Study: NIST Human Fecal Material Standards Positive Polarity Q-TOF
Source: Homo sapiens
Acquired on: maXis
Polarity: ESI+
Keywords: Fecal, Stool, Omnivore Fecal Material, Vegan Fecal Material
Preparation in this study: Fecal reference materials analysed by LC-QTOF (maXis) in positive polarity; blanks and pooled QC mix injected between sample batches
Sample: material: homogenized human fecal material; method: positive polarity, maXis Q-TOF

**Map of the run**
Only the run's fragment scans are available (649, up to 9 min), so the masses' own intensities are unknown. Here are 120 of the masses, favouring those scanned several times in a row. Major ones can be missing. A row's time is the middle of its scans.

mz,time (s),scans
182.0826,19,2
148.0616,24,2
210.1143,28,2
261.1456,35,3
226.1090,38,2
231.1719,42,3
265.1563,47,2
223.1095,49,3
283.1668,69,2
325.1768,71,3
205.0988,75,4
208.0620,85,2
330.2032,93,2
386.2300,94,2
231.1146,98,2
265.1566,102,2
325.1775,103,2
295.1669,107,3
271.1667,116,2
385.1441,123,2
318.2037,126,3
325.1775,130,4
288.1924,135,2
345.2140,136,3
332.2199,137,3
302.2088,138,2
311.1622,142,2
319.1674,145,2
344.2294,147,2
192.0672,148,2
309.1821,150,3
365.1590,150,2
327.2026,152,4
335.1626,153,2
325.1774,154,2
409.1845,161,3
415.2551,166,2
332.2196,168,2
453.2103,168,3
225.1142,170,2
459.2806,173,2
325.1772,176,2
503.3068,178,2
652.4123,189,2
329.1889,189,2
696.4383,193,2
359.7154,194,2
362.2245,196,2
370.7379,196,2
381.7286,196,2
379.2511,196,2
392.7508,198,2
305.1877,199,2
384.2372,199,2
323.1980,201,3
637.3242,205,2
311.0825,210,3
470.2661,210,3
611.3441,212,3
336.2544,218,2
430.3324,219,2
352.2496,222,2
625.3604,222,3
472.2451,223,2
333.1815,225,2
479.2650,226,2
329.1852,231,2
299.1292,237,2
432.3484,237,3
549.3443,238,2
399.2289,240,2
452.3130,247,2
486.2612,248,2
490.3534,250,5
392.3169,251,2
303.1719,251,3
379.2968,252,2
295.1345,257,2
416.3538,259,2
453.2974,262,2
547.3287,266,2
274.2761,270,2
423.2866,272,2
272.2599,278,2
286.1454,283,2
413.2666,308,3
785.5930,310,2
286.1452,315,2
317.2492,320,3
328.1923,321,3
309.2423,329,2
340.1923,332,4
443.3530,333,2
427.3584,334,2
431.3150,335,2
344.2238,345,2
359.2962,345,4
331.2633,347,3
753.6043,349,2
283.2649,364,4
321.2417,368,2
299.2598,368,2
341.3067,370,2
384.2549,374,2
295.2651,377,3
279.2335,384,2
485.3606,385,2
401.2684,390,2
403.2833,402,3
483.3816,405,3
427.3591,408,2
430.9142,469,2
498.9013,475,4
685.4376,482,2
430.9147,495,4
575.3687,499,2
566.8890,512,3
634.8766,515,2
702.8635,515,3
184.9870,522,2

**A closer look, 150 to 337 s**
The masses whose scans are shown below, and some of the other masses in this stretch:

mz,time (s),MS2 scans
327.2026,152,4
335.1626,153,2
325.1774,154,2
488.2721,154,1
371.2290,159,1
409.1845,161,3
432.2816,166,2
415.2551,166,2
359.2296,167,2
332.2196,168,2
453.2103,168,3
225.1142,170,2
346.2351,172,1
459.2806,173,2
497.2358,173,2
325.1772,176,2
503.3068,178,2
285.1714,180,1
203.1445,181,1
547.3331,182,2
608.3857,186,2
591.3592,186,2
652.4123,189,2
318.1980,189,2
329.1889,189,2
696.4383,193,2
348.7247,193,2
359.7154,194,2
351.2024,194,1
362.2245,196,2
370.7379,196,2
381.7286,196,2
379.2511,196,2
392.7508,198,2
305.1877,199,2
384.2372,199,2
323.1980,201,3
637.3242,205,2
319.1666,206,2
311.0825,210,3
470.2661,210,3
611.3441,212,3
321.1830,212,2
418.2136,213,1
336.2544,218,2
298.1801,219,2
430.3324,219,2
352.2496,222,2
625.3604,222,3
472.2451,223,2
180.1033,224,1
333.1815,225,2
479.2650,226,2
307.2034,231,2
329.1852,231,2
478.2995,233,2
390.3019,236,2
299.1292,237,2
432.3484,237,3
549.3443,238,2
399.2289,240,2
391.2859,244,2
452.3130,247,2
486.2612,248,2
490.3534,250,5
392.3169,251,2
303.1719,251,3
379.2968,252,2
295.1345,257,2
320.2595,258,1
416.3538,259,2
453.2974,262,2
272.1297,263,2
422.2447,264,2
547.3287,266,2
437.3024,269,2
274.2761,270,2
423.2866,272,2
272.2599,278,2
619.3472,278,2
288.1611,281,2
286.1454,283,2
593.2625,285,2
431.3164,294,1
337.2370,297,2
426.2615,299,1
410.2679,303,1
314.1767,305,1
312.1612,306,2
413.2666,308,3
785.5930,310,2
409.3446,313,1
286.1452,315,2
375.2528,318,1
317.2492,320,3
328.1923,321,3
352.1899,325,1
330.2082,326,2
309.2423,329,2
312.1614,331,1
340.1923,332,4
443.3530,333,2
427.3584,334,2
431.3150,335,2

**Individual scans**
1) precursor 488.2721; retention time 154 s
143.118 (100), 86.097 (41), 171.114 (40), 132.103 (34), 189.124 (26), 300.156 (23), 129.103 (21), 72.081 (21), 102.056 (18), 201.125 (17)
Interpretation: Ion C21H38N5O8+, likely [M+H]+ of C21H37N5O8; structure open.
Assigned peaks:
  300.156 C13H22N3O5+
  201.125 C9H17N2O3+
  189.124 C8H17N2O3+
  171.114 C8H15N2O2+
  143.118 C7H15N2O+
  132.103 C6H14NO2+
  129.103 C6H13N2O+
  102.056 C4H8NO2+
  86.097 C5H12N+
  72.081 C4H10N+

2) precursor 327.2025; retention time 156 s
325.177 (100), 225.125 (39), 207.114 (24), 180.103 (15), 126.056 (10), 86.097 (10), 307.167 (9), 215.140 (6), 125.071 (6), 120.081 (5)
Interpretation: Ion formula probably C14H31O8+. This scan alone may not settle the call. Some main peaks are unassigned, so the spectrum may be mixed.

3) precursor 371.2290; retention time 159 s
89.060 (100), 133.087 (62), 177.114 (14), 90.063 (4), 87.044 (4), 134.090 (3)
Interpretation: [M+H]+ of C16H34O9: Octaethylene glycol, OCCOCCOCCOCCOCCOCCOCCOCCO. Likely class: Organooxygen compounds.
Assigned peaks:
  177.114 C8H17O4+
  133.087 C6H13O3+
  89.060 C4H9O2+
  87.044 C4H7O2+
Possible structures for C16H34O9 [M+H]+ (probability):
  Octaethylene glycol, OCCOCCOCCOCCOCCOCCOCCOCCO: 92%
  something else: 8%

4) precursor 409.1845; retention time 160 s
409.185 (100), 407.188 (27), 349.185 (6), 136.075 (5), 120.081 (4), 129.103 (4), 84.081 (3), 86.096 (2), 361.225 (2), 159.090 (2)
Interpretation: Comes out with scan 3, and together they fit one molecule, C16H34O9, as [M+H]+ there and [M+K]+ here. Without that clue: Small ions: 86.096 C5H12N+, 84.081 C5H10N+.

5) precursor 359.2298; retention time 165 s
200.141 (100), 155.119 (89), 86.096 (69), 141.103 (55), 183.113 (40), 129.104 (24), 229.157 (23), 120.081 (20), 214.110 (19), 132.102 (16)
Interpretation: Tentatively Asn-Ile-Leu, CCC(C)C(NC(=O)C(N)CC(N)=O)C(=O)NC(CC(C)C)C(=O)O or a related isomer (C16H30N4O5, [M+H]+).
Assigned peaks:
  229.157 C11H21N2O3+
  214.110 C10H16NO4+
  200.141 C9H18N3O2+
  183.113 C9H15N2O2+
  155.119 C8H15N2O+
  141.103 C7H13N2O+
  132.102 C6H14NO2+
  129.104 C6H13N2O+
  120.081 C8H10N+
  86.096 C5H12N+

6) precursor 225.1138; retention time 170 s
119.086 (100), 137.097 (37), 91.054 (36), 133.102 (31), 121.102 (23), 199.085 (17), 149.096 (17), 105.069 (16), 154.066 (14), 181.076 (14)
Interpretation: Composition C12H17O4+; not identified further.
Assigned peaks:
  149.096 C10H13O+ loss of C2H4O3
  137.097 C9H13O+ loss of C3H4O3
  133.102 C10H13+ loss of C2H4O4
  121.102 C9H13+
  119.086 C9H11+
  105.069 C8H9+
  91.054 C7H7+

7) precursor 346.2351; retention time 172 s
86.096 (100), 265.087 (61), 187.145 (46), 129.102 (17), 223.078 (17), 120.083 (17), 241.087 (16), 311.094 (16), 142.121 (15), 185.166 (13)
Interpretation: Ion C16H32N3O5+, likely [M+H]+ of C16H31N3O5; structure open.
Assigned peaks:
  187.145 C9H19N2O2+
  185.166 C10H21N2O+
  129.102 C6H13N2O+
  120.083 C8H10N+
  86.096 C5H12N+

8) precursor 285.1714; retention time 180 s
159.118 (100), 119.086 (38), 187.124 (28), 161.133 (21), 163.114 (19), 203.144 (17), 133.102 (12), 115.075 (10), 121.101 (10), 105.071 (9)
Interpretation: Composition C15H25O5+; not identified further.
Assigned peaks:
  203.144 C14H19O+
  163.114 C11H15O+
  161.133 C12H17+
  159.118 C12H15+
  133.102 C10H13+
  121.101 C9H13+
  119.086 C9H11+
  115.075 C6H11O2+
  105.071 C8H9+

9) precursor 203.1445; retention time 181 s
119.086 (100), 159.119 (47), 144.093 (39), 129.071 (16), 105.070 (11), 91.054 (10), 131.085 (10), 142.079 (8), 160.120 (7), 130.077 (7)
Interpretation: Composition C14H19O+; not identified further.
Assigned peaks:
  159.119 C12H15+ loss of C2H4O
  131.085 C10H11+ loss of C4H8O
  129.071 C10H9+ loss of C4H10O
  119.086 C9H11+ loss of C5H8O
  105.070 C8H9+ loss of C6H10O
  91.054 C7H7+

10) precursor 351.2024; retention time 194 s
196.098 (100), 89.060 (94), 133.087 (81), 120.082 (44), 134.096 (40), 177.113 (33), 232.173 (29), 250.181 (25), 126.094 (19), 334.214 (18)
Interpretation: Small ions: 126.094 C7H12NO+, 120.082 C8H10N+, 89.060 C4H9O2+. Commonly read as 120.082 (phenylalanine immonium), 89.060 (polyethylene glycol unit), though other structures fit.

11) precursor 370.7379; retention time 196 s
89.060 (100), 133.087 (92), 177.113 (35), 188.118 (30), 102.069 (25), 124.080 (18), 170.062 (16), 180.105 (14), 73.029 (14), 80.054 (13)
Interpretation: Small ions: 89.060 C4H9O2+, 73.029 C3H5O2+. Commonly read as 89.060 (polyethylene glycol unit), though other structures fit.

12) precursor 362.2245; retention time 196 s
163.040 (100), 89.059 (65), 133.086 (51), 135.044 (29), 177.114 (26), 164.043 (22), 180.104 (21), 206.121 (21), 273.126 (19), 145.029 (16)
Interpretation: Small ions: 89.059 C4H9O2+. Commonly read as 89.059 (polyethylene glycol unit), though other structures fit.

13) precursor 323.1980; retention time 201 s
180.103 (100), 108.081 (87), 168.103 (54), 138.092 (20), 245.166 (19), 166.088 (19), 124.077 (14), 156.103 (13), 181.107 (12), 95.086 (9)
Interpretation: Ion formula probably C17H27N2O4+.
Assigned peaks:
  245.166 C15H21N2O+ loss of C2H6O3
  180.103 C10H14NO2+
  168.103 C9H14NO2+
  166.088 C9H12NO2+
  156.103 C8H14NO2+
  138.092 C8H12NO+
  124.077 C7H10NO+
  108.081 C7H10N+
  95.086 C7H11+

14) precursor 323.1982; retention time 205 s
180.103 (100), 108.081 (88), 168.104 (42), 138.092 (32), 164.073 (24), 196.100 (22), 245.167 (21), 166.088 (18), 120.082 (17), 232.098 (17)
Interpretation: Ion formula probably C17H27N2O4+.
Assigned peaks:
  245.167 C15H21N2O+ loss of C2H6O3
  196.100 C10H14NO3+
  180.103 C10H14NO2+
  168.104 C9H14NO2+
  166.088 C9H12NO2+
  164.073 C9H10NO2+
  138.092 C8H12NO+
  120.082 C8H10N+
  108.081 C7H10N+

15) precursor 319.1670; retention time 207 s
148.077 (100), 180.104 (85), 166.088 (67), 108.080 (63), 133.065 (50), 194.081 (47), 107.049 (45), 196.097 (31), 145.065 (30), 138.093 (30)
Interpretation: Ion formula probably C17H23N2O4+.
Assigned peaks:
  196.097 C10H14NO3+
  194.081 C10H12NO3+
  180.104 C10H14NO2+
  166.088 C9H12NO2+
  148.077 C9H10NO+
  145.065 C10H9O+
  138.093 C8H12NO+
  133.065 C9H9O+
  108.080 C7H10N+
  107.049 C7H7O+

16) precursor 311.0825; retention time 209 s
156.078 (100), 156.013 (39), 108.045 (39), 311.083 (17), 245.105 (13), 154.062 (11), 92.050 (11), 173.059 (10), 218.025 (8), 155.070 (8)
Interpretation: Likely Sulfadimethoxine, COc1cc(NS(=O)(=O)c2ccc(N)cc2)nc(OC)n1 (C12H14N4O4S, [M+H]+). Likely class: Benzene and substituted derivatives.
Assigned peaks:
  311.083 precursor
  245.105 C12H13N4O2+ loss of H2O2S
  218.025 C6H8N3O4S+ loss of C6H7N
  156.078 C6H10N3O2+
  156.013 C6H6NO2S+
  155.070 C8H11O3+
  154.062 C6H8N3O2+
  108.045 C6H6NO+
  92.050 C6H6N+
Possible structures for C12H14N4O4S [M+H]+ (probability):
  Sulfadimethoxine, COc1cc(NS(=O)(=O)c2ccc(N)cc2)nc(OC)n1: 79%
  sulphamoprine, COc1cc(OC)nc(NS(=O)(=O)c2ccc(N)cc2)n1: 9%
  Sulfadoxine, COc1ncnc(NS(=O)(=O)c2ccc(N)cc2)c1OC: 5%
  something else: 7%

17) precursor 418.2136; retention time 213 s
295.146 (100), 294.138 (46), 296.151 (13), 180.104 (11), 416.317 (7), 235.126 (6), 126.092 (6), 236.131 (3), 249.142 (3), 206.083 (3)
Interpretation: Formula candidates: C25H28N3O3+, score 0.31.

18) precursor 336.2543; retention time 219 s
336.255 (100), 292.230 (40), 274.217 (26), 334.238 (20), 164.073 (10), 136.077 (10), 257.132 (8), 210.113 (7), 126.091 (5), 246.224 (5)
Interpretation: Composition C20H34NO3+; not identified further.
Assigned peaks:
  336.255 precursor
  292.230 C18H30NO2+ loss of C2H4O
  274.217 C18H28NO+ loss of C2H6O2
  246.224 C17H28N+ loss of C3H6O3
  210.113 C11H16NO3+
  164.073 C9H10NO2+
  136.077 C8H10NO+
  126.091 C7H12NO+

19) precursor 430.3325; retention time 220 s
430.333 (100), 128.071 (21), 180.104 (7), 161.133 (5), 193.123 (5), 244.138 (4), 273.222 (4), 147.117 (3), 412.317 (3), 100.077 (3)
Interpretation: Ion formula probably C27H44NO3+.
Assigned peaks:
  430.333 precursor
  273.222 C19H29O+
  193.123 C12H17O2+
  180.104 C10H14NO2+
  161.133 C12H17+
  147.117 C11H15+
  128.071 C6H10NO2+
  100.077 C5H10NO+

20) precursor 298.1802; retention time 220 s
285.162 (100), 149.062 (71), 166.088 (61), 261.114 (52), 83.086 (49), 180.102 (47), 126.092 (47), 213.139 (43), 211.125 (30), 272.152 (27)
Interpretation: Small ions: 83.086 C6H11+.

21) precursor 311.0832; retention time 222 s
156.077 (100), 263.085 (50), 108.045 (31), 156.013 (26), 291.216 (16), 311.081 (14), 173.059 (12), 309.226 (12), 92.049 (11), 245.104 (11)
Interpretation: [M+H]+ of C12H14N4O4S; best candidate, uncertain: Sulfadimethoxine, COc1cc(NS(=O)(=O)c2ccc(N)cc2)nc(OC)n1. Likely class: Benzene and substituted derivatives.
Assigned peaks:
  311.081 precursor
  245.104 C12H13N4O2+ loss of H2O2S
  156.077 C6H10N3O2+
  156.013 C6H6NO2S+
  108.045 C6H6NO+
  92.049 C6H6N+
Possible structures for C12H14N4O4S [M+H]+ (probability):
  Sulfadimethoxine, COc1cc(NS(=O)(=O)c2ccc(N)cc2)nc(OC)n1: 69%
  sulphamoprine, COc1cc(OC)nc(NS(=O)(=O)c2ccc(N)cc2)n1: 11%
  Sulfadoxine, COc1ncnc(NS(=O)(=O)c2ccc(N)cc2)c1OC: 9%
  something else: 11%

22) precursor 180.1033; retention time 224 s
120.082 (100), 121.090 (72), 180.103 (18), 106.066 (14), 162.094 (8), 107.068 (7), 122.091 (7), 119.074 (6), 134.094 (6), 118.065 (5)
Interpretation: Composition C10H14NO2+; not identified further. Likely class: Pyridines and derivatives.
Assigned peaks:
  180.103 precursor
  120.082 C8H10N+ loss of C2H4O2
  118.065 C8H8N+ loss of C2H6O2
  106.066 C7H8N+ loss of C3H6O2

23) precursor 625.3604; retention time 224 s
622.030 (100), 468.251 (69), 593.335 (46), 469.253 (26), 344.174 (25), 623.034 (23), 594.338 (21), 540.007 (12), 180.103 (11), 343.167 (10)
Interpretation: Ion C34H49N4O7+, likely [M+H]+ of C34H48N4O7; structure open.
Assigned peaks:
  593.335 C33H45N4O6+ loss of CH4O
  468.251 C26H34N3O5+
  344.174 C16H26NO7+
  343.167 C19H23N2O4+
  180.103 C10H14NO2+

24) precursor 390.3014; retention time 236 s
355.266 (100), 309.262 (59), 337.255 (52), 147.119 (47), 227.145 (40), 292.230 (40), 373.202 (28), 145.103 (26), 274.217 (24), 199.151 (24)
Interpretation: Ion formula probably C24H40NO3+. Likely class: Steroids and steroid derivatives. Possibly formed in the source.
Assigned peaks:
  355.266 C24H35O2+ loss of H2O + NH3
  337.255 C24H33O+ loss of 2 H2O + NH3
  309.262 C23H33+
  292.230 C18H30NO2+ loss of C6H10O
  274.217 C18H28NO+
  199.151 C15H19+
  147.119 C11H15+
  145.103 C11H13+

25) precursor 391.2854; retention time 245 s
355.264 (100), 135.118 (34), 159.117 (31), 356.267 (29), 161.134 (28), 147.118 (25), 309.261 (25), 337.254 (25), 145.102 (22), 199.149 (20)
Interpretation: Ion C24H39O4+, likely [M+H]+ of C24H38O4; structure open. Likely class: Steroids and steroid derivatives.
Assigned peaks:
  355.264 C24H35O2+ loss of 2 H2O
  337.254 C24H33O+ loss of 3 H2O
  309.261 C23H33+
  199.149 C15H19+
  161.134 C12H17+
  159.117 C12H15+
  147.118 C11H15+
  145.102 C11H13+
  135.118 C10H15+
Possible structures for C24H38O4 [M+H]+ (probability):
  3beta,6beta-Dihydroxychol-4-en-24-oic Acid, CC(CCC(=O)O)C1CCC2C3CC(O)C4=CC(O)CCC4(C)C3CCC12C: 6%
  3beta,7beta-Dihydroxychol-5-en-24-oic Acid, CC(CCC(=O)O)C1CCC2C3C(O)C=C4CC(O)CCC4(C)C3CCC12C: 6%
  something else: 88%

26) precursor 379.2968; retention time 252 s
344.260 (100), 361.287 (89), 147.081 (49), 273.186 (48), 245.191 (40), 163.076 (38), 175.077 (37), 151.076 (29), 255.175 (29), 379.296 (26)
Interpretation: Ion C22H39N2O3+, likely [M+H]+ of C22H38N2O3; structure open.
Assigned peaks:
  379.296 precursor
  361.287 C22H37N2O2+ loss of H2O
  344.260 C22H34NO2+ loss of H2O + NH3
  245.191 C17H25O+
  175.077 C11H11O2+
  163.076 C10H11O2+
  151.076 C9H11O2+
  147.081 C10H11O+

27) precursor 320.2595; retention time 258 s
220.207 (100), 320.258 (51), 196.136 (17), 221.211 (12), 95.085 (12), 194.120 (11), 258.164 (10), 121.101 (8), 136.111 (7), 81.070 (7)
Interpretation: Composition C20H34NO2+; not identified further.
Assigned peaks:
  320.258 precursor
  220.207 C15H26N+
  196.136 C11H18NO2+
  194.120 C11H16NO2+
  121.101 C9H13+
  95.085 C7H11+
  81.070 C6H9+

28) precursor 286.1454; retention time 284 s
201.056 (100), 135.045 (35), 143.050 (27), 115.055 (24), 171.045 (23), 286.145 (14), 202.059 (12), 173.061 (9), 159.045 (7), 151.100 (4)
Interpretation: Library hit: Piperine; C17H19NO3; [M+H]+; C1CCCCN1C(=O)C=CC=Cc1ccc2c(c1)OCO2.
Assigned peaks:
  286.145 precursor
  201.056 C12H9O3+ loss of C5H11N
  173.061 C11H9O2+
  171.045 C11H7O2+
  159.045 C10H7O2+
  143.050 C10H7O+
  135.045 C8H7O2+
  115.055 C9H7+

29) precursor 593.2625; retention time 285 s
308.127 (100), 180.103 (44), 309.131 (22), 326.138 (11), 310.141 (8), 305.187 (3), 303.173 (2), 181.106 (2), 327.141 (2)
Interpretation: Appears at about the same time as scan 28, and together they fit one molecule, C17H19NO3, as [M+H]+ there and [2M+Na]+ here. Likely Piperine, O=C(C=CC=Cc1ccc2c(c1)OCO2)N1CCCCC1 (C17H19NO3, [2M+Na]+). Another ion of the same compound would help confirm this.
Assigned peaks:
  180.103 C10H14NO2+

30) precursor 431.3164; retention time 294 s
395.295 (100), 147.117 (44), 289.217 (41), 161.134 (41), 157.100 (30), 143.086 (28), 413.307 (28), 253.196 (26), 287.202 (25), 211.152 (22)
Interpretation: Composition C27H43O4+; not identified further. Likely class: Steroids and steroid derivatives.
Assigned peaks:
  413.307 C27H41O3+ loss of H2O
  395.295 C27H39O2+ loss of 2 H2O
  289.217 C19H29O2+
  287.202 C19H27O2+
  253.196 C19H25+
  161.134 C12H17+
  147.117 C11H15+
  143.086 C11H11+

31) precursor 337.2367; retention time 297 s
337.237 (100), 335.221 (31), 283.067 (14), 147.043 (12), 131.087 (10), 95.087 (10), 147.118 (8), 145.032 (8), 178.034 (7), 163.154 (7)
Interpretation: Ion formula probably C20H33O4+. This scan alone may not settle the call.

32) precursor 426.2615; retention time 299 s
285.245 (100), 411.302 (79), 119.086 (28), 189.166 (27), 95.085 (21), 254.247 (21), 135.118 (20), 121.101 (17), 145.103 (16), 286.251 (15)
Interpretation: [M+H]+ of LPE 14:0, C19H40NO7P (rule-based lipid annotation).
Assigned peaks:
  285.245 C17H33O3+
  254.247 C16H32NO+
  189.166 C14H21+
  145.103 C11H13+
  135.118 C10H15+
  121.101 C9H13+
  119.086 C9H11+
  95.085 C7H11+

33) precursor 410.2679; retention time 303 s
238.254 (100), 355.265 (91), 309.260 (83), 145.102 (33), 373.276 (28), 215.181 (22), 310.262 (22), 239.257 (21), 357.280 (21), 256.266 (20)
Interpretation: No annotation.

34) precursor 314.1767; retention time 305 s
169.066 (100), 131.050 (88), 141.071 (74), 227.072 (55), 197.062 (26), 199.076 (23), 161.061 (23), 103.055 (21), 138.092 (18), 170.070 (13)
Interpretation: Composition C19H24NO3+; not identified further. Likely class: Benzodioxoles.
Assigned peaks:
  227.072 C14H11O3+ loss of C5H13N
  199.076 C13H11O2+
  197.062 C13H9O2+
  169.066 C12H9O+
  161.061 C10H9O2+
  141.071 C11H9+
  138.092 C8H12NO+
  131.050 C9H7O+
  103.055 C8H7+

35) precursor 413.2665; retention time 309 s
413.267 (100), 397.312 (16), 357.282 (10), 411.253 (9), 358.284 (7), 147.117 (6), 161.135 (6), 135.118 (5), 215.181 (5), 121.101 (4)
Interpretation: Ion formula probably C24H38NaO4+.
Assigned peaks:
  413.267 precursor
  215.181 C16H23+
  161.135 C12H17+
  135.118 C10H15+
Possible structures for C24H38O4 [M+Na]+ (probability):
  Apocholic acid, CC(CCC(=O)O)C1CCC2=C3CCC4CC(O)CCC4(C)C3CC(O)C21C: 36%
  7alpha,12alpha-Dihydroxy-5beta-chol-2-en-24-oic Acid, CC(CCC(=O)O)C1CCC2C3C(O)CC4CC=CCC4(C)C3CC(O)C12C: 9%
  something else: 55%

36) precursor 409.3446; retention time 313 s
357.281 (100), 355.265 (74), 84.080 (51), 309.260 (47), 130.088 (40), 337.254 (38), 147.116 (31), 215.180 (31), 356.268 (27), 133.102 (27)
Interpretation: Ion formula probably C24H45N2O3+.
Assigned peaks:
  337.254 C19H33N2O3+ loss of C5H12
  309.260 C23H33+
  215.180 C16H23+
  133.102 C10H13+
  130.088 C6H12NO2+
  84.080 C5H10N+

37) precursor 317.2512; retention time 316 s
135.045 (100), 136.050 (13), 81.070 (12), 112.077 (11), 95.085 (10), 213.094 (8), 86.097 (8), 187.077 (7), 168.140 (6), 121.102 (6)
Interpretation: Composition C21H33O2+; not identified further. This scan alone may not settle the call.
Assigned peaks:
  135.045 C8H7O2+
  121.102 C9H13+
  95.085 C7H11+
  81.070 C6H9+

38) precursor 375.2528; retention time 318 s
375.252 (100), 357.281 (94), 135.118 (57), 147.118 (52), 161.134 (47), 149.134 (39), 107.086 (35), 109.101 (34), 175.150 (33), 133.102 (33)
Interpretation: Ion formula probably C23H35O4+.
Assigned peaks:
  375.252 precursor
  175.150 C13H19+
  161.134 C12H17+
  149.134 C11H17+
  147.118 C11H15+
  135.118 C10H15+
  133.102 C10H13+
  109.101 C8H13+
  107.086 C8H11+

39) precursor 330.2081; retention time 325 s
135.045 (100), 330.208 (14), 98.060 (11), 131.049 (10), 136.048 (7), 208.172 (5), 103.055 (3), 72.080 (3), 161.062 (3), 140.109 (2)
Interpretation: [M+H]+ of C20H27NO3; best candidate, uncertain: Piperamide-C9:1, O=C(CCCCCCC=Cc1ccc2c(c1)OCO2)N1CCCC1. Likely class: Benzodioxoles.
Assigned peaks:
  330.208 precursor
  208.172 C13H22NO+
  135.045 C8H7O2+
  131.049 C9H7O+
  98.060 C5H8NO+
Possible structures for C20H27NO3 [M+H]+ (probability):
  Piperamide-C9:1, O=C(CCCCCCC=Cc1ccc2c(c1)OCO2)N1CCCC1: 63%
  something else: 37%

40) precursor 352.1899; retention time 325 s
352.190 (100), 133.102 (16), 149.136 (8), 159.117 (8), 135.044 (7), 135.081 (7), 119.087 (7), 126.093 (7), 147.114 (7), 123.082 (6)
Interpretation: Appears at about the same time as scan 39, and together they fit one molecule, C20H27NO3, as [M+H]+ there and [M+Na]+ here. [M+Na]+ of C20H27NO3; best candidate, uncertain: Piperamide-C9:1, O=C(CCCCCCC=Cc1ccc2c(c1)OCO2)N1CCCC1. Likely class: Benzodioxoles. Another ion of the same compound would help confirm this.
Assigned peaks:
  352.190 precursor
  133.102 C10H13+
  126.093 C7H12NO+
  123.082 C8H11O+
  119.087 C9H11+

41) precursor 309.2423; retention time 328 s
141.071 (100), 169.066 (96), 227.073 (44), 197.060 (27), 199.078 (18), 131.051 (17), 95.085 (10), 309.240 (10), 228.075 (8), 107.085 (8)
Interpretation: Ion formula probably C19H33O3+. This scan alone may not settle the call.

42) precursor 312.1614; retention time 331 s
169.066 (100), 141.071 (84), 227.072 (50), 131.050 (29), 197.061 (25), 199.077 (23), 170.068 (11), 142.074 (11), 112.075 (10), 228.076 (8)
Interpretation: Likely Piperettine, O=C(C=CC=CC=Cc1ccc2c(c1)OCO2)N1CCCCC1 (C19H21NO3, [M+H]+). Likely class: Benzodioxoles.
Assigned peaks:
  227.072 C14H11O3+ loss of C5H11N
  199.077 C13H11O2+
  197.061 C13H9O2+
  169.066 C12H9O+
  141.071 C11H9+
  131.050 C9H7O+
  112.075 C6H10NO+
Possible structures for C19H21NO3 [M+H]+ (probability):
  Piperettine, O=C(C=CC=CC=Cc1ccc2c(c1)OCO2)N1CCCCC1: 71%
  something else: 29%

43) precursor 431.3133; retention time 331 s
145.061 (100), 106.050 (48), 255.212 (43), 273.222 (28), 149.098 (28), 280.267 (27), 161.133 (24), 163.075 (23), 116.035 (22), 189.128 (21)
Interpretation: Ion C22H43N2O6+, likely [M+H]+ of C22H42N2O6; structure open. Likely class: Carboxylic acids and derivatives. This scan alone may not settle the call.
Assigned peaks:
  280.267 C18H34NO+
  273.222 C19H29O+
  255.212 C19H27+
  189.128 C13H17O+
  163.075 C10H11O2+
  161.133 C12H17+
  149.098 C10H13O+
  145.061 C5H9N2O3+
  116.035 C4H6NO3+
  106.050 C3H8NO3+
Possible structures for C22H42N2O6 [M+H]+ (probability):
  N-3-hydroxy-13-methyl-hexadecanoyl glycyl-serine, CC(C)CCCCCCCCCCCC(O)CC(=O)NCC(=O)NC(CO)C(=O)O: 27%
  CCCC(C)CCCCCCCCCC(O)CC(=O)NCC(=O)NC(CO)C(=O)O: 4%
  something else: 69%

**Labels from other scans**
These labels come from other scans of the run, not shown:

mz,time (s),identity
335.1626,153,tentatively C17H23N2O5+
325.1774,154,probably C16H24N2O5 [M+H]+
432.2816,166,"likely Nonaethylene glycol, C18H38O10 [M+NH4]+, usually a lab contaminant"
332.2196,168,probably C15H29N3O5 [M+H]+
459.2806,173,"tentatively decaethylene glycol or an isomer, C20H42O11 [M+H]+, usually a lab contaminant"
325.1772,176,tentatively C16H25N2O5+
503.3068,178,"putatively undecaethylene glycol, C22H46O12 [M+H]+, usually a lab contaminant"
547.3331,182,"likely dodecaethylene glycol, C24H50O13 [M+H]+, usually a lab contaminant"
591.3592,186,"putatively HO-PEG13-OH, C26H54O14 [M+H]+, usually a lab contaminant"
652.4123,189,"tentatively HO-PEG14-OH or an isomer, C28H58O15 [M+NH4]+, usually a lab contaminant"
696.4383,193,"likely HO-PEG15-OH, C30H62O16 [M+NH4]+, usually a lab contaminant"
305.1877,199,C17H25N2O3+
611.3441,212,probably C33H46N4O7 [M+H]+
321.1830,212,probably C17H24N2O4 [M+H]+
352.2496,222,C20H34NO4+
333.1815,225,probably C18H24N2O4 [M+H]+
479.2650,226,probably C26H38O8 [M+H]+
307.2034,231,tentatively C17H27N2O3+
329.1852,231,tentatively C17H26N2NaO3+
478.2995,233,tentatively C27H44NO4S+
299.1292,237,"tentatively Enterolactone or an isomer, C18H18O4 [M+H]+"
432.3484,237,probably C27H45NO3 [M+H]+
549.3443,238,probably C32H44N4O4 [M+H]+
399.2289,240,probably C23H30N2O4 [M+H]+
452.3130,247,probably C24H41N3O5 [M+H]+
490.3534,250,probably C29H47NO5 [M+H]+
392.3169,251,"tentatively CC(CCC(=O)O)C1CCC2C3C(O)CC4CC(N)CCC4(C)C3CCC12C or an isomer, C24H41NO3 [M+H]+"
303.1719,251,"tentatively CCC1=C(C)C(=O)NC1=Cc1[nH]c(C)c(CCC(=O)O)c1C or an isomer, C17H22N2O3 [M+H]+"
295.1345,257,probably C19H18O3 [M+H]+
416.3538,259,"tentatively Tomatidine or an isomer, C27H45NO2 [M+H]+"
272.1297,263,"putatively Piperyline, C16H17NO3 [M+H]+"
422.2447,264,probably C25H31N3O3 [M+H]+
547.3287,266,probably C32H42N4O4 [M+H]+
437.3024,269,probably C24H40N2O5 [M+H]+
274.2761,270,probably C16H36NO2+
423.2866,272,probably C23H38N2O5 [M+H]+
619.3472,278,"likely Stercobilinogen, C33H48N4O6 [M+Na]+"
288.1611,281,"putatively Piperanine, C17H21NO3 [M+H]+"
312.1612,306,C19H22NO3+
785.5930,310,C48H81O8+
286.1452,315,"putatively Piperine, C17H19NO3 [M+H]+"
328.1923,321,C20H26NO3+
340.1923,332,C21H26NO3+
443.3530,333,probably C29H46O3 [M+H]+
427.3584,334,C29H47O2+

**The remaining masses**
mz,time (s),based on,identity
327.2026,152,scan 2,"tentatively C14H31O8+ (the spectrum may be mixed), in a PEG-type series, so probably a contaminant"
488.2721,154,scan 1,probably C21H37N5O8 [M+H]+
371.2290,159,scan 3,"Octaethylene glycol, C16H34O9 [M+H]+, usually a lab contaminant"
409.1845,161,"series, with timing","probably [M+K]+ of the molecule that gives 371.2290 (Octaethylene glycol), usually a lab contaminant"
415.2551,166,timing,"probably [M+H]+ of the molecule that gives 432.2816 (likely Nonaethylene glycol), usually a lab contaminant"
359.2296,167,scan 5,"tentatively Asn-Ile-Leu or an isomer, C16H30N4O5 [M+H]+"
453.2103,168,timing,"probably [M+K]+ of the molecule that gives 432.2816 (likely Nonaethylene glycol), usually a lab contaminant"
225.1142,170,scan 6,C12H17O4+
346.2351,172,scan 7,probably C16H31N3O5 [M+H]+
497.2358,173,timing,"probably [M+K]+ of the molecule that gives 459.2806 (tentatively decaethylene glycol or an isomer), usually a lab contaminant"
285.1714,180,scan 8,C15H25O5+
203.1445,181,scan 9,C14H19O+
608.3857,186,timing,"probably [M+NH4]+ of the molecule that gives 591.3592 (putatively HO-PEG13-OH), usually a lab contaminant"
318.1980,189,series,"likely a PEG-type polymer or detergent, in a series 44.026 Da apart in neutral mass"
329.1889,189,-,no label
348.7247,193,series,"likely a PEG-type polymer or detergent, in a series 44.026 Da apart in neutral mass"
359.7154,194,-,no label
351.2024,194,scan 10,no label
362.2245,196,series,"likely a PEG-type polymer or detergent, in a series 44.026 Da apart in neutral mass"
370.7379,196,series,"likely a PEG-type polymer or detergent, in a series 44.026 Da apart in neutral mass"
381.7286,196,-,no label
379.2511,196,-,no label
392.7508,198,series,"likely a PEG-type polymer or detergent, in a series 44.026 Da apart in neutral mass"
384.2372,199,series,"likely a PEG-type polymer or detergent, in a series 44.026 Da apart in neutral mass"
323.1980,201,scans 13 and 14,tentatively C17H27N2O4+
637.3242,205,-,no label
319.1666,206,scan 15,tentatively C17H23N2O4+
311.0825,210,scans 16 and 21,"likely Sulfadimethoxine, C12H14N4O4S [M+H]+, often an added standard"
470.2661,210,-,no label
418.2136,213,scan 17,no label
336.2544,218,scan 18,C20H34NO3+
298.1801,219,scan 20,no label
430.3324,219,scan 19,tentatively C27H44NO3+
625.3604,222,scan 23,probably C34H48N4O7 [M+H]+
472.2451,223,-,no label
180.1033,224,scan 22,C10H14NO2+
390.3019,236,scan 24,tentatively C24H40NO3+
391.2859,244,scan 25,probably C24H38O4 [M+H]+
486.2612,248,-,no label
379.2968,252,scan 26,probably C22H38N2O3 [M+H]+
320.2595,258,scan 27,C20H34NO2+
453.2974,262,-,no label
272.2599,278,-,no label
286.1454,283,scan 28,"putatively Piperine, C17H19NO3 [M+H]+"
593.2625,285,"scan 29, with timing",probably [2M+Na]+ of the molecule that gives 286.1454 (putatively Piperine)
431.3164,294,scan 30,C27H43O4+
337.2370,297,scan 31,tentatively C20H33O4+
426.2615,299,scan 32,"LPE 14:0, C19H40NO7P [M+H]+"
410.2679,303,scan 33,no label
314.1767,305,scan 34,C19H24NO3+
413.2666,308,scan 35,tentatively C24H38NaO4+
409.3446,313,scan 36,tentatively C24H45N2O3+
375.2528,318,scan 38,tentatively C23H35O4+
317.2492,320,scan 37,probably C21H33O2+
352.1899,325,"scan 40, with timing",probably [M+Na]+ of the molecule that gives 330.2082 (tentatively Piperamide-C9:1)
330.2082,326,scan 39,"tentatively Piperamide-C9:1, C20H27NO3 [M+H]+"
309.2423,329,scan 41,tentatively C19H33O3+
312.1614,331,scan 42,"likely Piperettine, C19H21NO3 [M+H]+"
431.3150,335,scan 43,probably C22H42N2O6 [M+H]+

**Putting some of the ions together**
- At 159 s, 2 masses probably come from one molecule, Octaethylene glycol (C16H34O9), usually a lab contaminant: 371.2290 [M+H]+ and 409.1845 [M+K]+.
- At 166 s, 3 masses probably come from one molecule, likely Nonaethylene glycol (C18H38O10), usually a lab contaminant: 432.2816 [M+NH4]+, 415.2551 [M+H]+ and 453.2103 [M+K]+.
- At 173 s, 2 masses probably come from one molecule, tentatively decaethylene glycol or an isomer (C20H42O11), usually a lab contaminant: 459.2806 [M+H]+ and 497.2358 [M+K]+.
- At 186 s, 2 masses probably come from one molecule, putatively HO-PEG13-OH (C26H54O14), usually a lab contaminant: 591.3592 [M+H]+ and 608.3857 [M+NH4]+.
- At 283 s, 2 masses probably come from one molecule, putatively Piperine (C17H19NO3): 286.1454 [M+H]+ and 593.2625 [2M+Na]+.
- At 326 s, 2 masses probably come from one molecule, tentatively Piperamide-C9:1 (C20H27NO3): 330.2082 [M+H]+ and 352.1899 [M+Na]+.